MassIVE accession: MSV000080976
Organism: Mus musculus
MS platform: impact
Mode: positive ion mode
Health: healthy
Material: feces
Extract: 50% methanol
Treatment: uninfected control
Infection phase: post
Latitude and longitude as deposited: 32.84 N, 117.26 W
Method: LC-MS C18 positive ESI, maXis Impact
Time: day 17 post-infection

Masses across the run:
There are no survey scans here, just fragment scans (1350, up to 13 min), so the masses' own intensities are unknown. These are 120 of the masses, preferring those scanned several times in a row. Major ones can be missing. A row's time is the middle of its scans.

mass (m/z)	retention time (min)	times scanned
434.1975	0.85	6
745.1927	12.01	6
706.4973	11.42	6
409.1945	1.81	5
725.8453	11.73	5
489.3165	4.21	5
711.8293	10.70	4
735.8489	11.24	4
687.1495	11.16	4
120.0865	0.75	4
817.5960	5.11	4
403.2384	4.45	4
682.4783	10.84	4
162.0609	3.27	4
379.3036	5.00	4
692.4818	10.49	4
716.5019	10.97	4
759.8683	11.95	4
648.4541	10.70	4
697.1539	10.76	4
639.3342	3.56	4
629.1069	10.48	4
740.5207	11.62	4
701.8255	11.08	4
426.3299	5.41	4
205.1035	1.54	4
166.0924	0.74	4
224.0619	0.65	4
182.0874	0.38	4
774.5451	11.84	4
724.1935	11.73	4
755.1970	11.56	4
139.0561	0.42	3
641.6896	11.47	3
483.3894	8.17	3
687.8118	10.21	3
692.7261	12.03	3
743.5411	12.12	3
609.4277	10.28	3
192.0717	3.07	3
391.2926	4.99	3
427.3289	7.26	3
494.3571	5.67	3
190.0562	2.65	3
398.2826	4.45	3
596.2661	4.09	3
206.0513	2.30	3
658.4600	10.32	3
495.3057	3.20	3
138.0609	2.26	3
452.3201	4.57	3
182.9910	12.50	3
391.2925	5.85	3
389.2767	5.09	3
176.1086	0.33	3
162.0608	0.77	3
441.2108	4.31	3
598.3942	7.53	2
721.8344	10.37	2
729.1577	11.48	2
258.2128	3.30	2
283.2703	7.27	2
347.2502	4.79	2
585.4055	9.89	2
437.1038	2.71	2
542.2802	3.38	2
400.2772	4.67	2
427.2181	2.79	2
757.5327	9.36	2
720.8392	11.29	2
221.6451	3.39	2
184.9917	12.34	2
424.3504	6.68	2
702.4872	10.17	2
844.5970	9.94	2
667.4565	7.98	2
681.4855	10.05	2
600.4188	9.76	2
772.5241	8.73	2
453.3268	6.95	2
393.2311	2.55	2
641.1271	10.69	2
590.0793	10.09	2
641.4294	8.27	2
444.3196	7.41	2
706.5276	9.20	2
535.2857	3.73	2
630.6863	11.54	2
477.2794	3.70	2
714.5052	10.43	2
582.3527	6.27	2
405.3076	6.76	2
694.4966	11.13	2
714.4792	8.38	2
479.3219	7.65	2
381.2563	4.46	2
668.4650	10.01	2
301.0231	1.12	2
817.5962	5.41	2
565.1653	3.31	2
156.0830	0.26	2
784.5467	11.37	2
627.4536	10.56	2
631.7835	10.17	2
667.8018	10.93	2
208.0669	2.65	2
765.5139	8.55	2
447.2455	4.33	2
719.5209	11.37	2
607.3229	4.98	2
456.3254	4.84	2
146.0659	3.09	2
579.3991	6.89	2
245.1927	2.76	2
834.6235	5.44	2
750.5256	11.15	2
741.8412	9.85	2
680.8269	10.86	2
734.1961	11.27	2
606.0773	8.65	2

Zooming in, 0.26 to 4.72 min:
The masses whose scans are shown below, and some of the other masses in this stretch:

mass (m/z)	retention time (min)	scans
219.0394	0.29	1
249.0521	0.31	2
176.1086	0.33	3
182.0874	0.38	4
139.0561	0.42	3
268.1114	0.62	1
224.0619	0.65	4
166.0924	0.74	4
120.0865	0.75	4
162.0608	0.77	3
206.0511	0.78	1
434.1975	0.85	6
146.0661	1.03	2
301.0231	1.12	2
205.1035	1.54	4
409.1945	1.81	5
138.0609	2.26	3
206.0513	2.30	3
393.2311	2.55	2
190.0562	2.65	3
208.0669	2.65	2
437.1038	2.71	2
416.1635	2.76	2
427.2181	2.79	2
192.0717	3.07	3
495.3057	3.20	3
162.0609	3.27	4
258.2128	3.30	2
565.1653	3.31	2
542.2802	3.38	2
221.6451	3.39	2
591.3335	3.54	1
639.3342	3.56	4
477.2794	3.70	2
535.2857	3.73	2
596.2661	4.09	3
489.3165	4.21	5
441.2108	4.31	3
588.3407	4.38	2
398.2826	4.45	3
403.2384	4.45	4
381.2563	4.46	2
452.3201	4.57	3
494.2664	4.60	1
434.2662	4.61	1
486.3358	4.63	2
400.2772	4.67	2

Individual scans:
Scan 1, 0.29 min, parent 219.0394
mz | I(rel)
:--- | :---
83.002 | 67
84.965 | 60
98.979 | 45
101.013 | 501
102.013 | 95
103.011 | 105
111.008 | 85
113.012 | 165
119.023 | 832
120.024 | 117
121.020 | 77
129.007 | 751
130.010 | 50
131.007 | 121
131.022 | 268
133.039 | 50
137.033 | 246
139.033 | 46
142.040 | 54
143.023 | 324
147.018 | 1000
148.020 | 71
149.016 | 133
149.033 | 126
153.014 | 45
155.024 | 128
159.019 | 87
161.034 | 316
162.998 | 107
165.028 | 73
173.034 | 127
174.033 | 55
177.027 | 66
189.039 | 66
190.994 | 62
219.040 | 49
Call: Mass differences fit CH2O2 to 173.034, CH2O2 + H2O to 155.024.

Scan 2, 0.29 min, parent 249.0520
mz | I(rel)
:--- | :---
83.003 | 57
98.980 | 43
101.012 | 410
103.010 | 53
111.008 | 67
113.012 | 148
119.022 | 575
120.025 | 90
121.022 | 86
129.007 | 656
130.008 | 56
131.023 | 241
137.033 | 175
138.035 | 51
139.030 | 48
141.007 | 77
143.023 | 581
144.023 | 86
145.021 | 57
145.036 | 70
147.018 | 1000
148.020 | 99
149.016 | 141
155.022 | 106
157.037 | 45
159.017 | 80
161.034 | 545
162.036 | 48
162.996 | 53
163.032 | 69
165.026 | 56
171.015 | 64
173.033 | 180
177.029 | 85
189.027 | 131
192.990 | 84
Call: Reads as calcium adduct ion (CaC11H14N2Cl+). Estimated probability 0.58.

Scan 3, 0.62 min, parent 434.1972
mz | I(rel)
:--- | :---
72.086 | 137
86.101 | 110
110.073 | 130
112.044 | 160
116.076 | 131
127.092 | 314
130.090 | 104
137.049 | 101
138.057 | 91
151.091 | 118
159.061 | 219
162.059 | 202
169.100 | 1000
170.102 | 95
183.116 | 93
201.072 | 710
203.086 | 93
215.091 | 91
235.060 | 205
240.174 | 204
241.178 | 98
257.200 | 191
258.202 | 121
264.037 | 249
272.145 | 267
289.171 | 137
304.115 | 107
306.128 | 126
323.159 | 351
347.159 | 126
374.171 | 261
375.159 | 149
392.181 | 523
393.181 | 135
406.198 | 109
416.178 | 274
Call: Mass differences fit C6H10O5 to 272.145.

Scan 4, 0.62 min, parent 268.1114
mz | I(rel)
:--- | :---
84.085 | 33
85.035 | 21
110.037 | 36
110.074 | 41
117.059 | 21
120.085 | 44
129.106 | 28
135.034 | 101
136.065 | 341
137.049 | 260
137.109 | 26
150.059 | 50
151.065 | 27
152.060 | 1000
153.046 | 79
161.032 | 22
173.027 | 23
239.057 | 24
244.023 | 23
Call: Candidate ion formulas, none certain: C15H14N3O2+ 0.08.

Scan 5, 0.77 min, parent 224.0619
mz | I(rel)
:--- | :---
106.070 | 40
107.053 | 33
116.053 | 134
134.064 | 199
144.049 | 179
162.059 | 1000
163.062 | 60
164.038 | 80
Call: Candidate ion formulas, none certain: C7H14NO5S+ 0.21.

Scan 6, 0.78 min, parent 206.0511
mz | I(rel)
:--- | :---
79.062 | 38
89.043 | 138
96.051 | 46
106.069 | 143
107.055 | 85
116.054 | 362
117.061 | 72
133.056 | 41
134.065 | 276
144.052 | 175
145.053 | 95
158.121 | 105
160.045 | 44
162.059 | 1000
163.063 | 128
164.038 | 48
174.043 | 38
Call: Candidate ion formulas, none certain: C7H12NO4S+ 0.36.

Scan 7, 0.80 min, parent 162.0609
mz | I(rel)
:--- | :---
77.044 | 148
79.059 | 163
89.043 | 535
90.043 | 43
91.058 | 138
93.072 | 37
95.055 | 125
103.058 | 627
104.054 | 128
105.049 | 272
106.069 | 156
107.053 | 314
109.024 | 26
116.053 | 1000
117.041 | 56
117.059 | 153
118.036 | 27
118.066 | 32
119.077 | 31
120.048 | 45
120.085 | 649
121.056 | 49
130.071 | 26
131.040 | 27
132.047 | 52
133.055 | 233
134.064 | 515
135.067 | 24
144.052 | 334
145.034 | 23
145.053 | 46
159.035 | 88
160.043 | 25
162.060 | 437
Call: Ion C6H12NO2S+, likely [M+H]+ of C6H11NO2S; structure open. Estimated probability 0.85.
Peaks:
- 89.043 C4H9S+ (loss of C2H3NO2)
- 91.058 C4H11S+ (loss of C2HNO2)
- 103.058 C5H11S+ (loss of CHNO2)
- 104.054 C4H10NS+ (loss of C2H2O2)
- 106.069 C4H12NS+ (loss of C2O2)
- 107.053 C4H11OS+ (loss of C2HNO)
- 116.053 C5H10NS+ (loss of CH2O2)
- 120.048 C4H10NOS+ (loss of C2H2O)
- 132.047 C5H10NOS+ (loss of CH2O)
- 134.064 C5H12NOS+ (loss of CO)
- 162.060 C6H12NO2S+ (precursor)

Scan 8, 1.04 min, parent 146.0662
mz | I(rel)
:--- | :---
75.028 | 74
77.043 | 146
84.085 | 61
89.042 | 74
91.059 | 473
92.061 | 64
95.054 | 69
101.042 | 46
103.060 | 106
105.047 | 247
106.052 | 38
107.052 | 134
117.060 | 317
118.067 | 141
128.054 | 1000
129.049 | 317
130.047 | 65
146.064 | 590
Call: Ion C6H12NOS+, likely [M+H]+ of C6H11NOS; structure open. Estimated probability 0.87.
Peaks:
- 75.028 C3H7S+ (loss of C3H5NO)
- 77.043 C3H9S+ (loss of C3H3NO)
- 89.042 C4H9S+ (loss of C2H3NO)
- 91.059 C4H11S+ (loss of C2HNO)
- 101.042 C5H9S+ (loss of CH3NO)
- 103.060 C5H11S+ (loss of HNCO)
- 107.052 C4H11OS+ (loss of C2HN)
- 128.054 C6H10NS+ (loss of H2O)
- 146.064 C6H12NOS+ (precursor)

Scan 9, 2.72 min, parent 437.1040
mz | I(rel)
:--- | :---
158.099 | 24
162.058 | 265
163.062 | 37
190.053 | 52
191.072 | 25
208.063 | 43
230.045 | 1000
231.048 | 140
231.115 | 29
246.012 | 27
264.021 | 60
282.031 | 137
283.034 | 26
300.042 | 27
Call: Candidate ion formulas, none certain: C19H21N2O8S+ 0.11.

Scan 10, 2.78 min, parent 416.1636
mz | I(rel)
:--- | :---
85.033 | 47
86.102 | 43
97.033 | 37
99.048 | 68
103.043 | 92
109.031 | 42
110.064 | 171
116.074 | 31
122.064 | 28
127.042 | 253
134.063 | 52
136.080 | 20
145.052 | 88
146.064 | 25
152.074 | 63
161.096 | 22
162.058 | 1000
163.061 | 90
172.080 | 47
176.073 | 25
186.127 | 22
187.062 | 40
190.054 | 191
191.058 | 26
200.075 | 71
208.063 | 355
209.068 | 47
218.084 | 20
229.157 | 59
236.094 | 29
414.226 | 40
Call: Candidate ion formulas, none certain: C21H23FN3O5+ 0.09.

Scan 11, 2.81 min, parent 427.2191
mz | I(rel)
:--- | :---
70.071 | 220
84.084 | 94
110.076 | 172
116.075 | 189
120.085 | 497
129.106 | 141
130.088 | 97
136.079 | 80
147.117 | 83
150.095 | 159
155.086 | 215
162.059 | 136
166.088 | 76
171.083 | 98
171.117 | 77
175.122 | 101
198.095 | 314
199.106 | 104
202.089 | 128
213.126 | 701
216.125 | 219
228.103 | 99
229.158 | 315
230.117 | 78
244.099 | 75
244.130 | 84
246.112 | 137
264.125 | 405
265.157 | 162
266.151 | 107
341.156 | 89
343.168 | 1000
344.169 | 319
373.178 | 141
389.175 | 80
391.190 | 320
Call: Reads as calcium adduct ion (CaC16H39N2O6S+). Estimated probability 0.56.

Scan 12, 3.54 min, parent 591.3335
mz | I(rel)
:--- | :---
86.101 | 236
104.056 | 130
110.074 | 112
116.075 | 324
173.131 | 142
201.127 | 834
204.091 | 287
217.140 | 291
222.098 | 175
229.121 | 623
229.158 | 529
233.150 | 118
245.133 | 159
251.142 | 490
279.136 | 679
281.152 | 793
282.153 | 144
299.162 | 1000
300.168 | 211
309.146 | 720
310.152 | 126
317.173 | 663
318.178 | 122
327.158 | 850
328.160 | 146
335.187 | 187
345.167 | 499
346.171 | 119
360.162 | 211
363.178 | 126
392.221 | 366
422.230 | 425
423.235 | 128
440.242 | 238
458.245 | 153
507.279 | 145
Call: Ion C26H47N4O11+, likely [M+H]+ of C26H46N4O11; structure open. Estimated probability 0.73.
Peaks:
- 222.098 C8H16NO6+
- 229.121 C10H17N2O4+
- 229.158 C11H21N2O3+
- 233.150 C10H21N2O4+
- 245.133 C19H17+
- 251.142 C13H19N2O3+
- 279.136 C14H19N2O4+
- 281.152 C14H21N2O4+
- 299.162 C14H23N2O5+
- 309.146 C15H21N2O5+
- 310.152 C12H24NO8+
- 317.173 C14H25N2O6+
- 327.158 C15H23N2O6+
- 335.187 C19H27O5+
- 360.162 C11H26N3O10+
- 363.178 C15H27N2O8+
- 440.242 C21H34N3O7+ (loss of C5H13NO4)
- 507.279 C24H43O11+ (loss of C2H4N4)

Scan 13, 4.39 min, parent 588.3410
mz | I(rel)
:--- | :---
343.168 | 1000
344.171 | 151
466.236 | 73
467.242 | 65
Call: Candidate ion formulas, none certain: C29H50NO11+ 0.16.

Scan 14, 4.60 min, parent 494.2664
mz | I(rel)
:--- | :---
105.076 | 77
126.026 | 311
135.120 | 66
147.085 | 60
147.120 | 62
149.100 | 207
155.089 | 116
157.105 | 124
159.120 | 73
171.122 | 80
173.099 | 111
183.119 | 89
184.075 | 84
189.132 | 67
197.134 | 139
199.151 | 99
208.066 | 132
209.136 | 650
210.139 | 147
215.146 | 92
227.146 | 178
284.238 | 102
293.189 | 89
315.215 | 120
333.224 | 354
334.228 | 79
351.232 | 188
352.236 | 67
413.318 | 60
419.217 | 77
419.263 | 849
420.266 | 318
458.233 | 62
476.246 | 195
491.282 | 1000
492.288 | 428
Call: Ion formula probably C26H37N3NaO5+. This ion alone may not settle the call.

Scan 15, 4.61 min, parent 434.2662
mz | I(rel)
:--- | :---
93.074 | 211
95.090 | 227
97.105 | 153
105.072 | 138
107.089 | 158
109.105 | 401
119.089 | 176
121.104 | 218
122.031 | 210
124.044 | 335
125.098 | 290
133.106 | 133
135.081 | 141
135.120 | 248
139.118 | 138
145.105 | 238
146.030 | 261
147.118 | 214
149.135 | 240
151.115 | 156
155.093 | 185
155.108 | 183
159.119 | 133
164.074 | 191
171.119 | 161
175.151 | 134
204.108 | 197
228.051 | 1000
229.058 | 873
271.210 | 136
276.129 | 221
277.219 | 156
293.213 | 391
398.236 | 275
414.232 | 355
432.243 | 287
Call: No annotation.

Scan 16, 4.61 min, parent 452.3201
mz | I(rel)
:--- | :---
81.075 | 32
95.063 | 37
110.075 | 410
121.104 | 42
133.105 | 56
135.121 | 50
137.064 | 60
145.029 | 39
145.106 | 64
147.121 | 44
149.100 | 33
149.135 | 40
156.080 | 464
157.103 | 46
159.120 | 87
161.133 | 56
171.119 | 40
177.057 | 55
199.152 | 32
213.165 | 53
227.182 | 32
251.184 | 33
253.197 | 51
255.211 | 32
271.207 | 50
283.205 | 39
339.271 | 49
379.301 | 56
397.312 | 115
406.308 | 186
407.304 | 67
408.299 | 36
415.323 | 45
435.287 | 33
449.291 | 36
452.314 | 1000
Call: No confident match or formula.

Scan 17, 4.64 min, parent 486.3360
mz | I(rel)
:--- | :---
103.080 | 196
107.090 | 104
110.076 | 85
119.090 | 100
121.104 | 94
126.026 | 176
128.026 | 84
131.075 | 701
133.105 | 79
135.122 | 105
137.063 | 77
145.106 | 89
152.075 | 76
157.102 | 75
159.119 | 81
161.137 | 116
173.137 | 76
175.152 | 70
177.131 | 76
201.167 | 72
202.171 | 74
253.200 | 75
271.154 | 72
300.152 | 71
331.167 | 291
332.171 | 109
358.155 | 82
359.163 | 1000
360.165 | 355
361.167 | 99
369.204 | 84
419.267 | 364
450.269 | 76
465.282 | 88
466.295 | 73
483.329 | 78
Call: Unassigned.

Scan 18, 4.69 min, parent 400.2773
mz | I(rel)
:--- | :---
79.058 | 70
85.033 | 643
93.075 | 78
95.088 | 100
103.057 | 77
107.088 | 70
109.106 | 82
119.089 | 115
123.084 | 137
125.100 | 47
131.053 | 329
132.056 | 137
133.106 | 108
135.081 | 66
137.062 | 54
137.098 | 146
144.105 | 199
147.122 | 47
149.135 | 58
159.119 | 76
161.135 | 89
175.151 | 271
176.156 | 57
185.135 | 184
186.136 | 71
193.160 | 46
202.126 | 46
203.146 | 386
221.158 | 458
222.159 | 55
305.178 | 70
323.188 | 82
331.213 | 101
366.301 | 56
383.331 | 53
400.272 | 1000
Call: No annotation.

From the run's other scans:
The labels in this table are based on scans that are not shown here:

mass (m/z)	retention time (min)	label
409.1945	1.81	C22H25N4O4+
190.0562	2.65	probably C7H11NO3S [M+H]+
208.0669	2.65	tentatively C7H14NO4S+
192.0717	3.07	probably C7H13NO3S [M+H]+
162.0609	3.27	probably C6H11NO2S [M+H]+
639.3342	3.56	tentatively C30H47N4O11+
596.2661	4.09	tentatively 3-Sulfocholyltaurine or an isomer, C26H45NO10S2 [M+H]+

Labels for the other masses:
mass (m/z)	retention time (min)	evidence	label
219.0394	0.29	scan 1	unknown
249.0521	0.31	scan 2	probably a calcium adduct ion
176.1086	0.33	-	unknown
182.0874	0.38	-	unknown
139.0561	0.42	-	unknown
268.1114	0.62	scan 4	unknown
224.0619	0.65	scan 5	unknown
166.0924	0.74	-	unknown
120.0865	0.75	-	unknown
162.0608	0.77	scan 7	probably C6H11NO2S [M+H]+
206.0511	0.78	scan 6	unknown
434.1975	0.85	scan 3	unknown
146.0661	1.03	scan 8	probably C6H11NOS [M+H]+
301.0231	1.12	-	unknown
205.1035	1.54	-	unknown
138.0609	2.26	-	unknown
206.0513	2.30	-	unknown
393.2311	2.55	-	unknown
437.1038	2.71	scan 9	unknown
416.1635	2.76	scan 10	unknown
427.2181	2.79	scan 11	probably a calcium adduct ion
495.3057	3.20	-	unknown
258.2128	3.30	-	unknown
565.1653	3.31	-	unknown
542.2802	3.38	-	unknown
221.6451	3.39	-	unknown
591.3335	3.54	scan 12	probably C26H46N4O11 [M+H]+
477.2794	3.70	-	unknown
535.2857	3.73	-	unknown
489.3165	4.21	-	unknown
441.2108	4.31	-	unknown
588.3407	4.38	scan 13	unknown
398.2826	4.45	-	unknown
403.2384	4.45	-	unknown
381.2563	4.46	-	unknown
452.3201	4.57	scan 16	unknown
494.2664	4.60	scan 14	tentatively C26H37N3NaO5+
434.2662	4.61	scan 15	unknown
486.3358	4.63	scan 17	unknown
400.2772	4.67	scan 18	unknown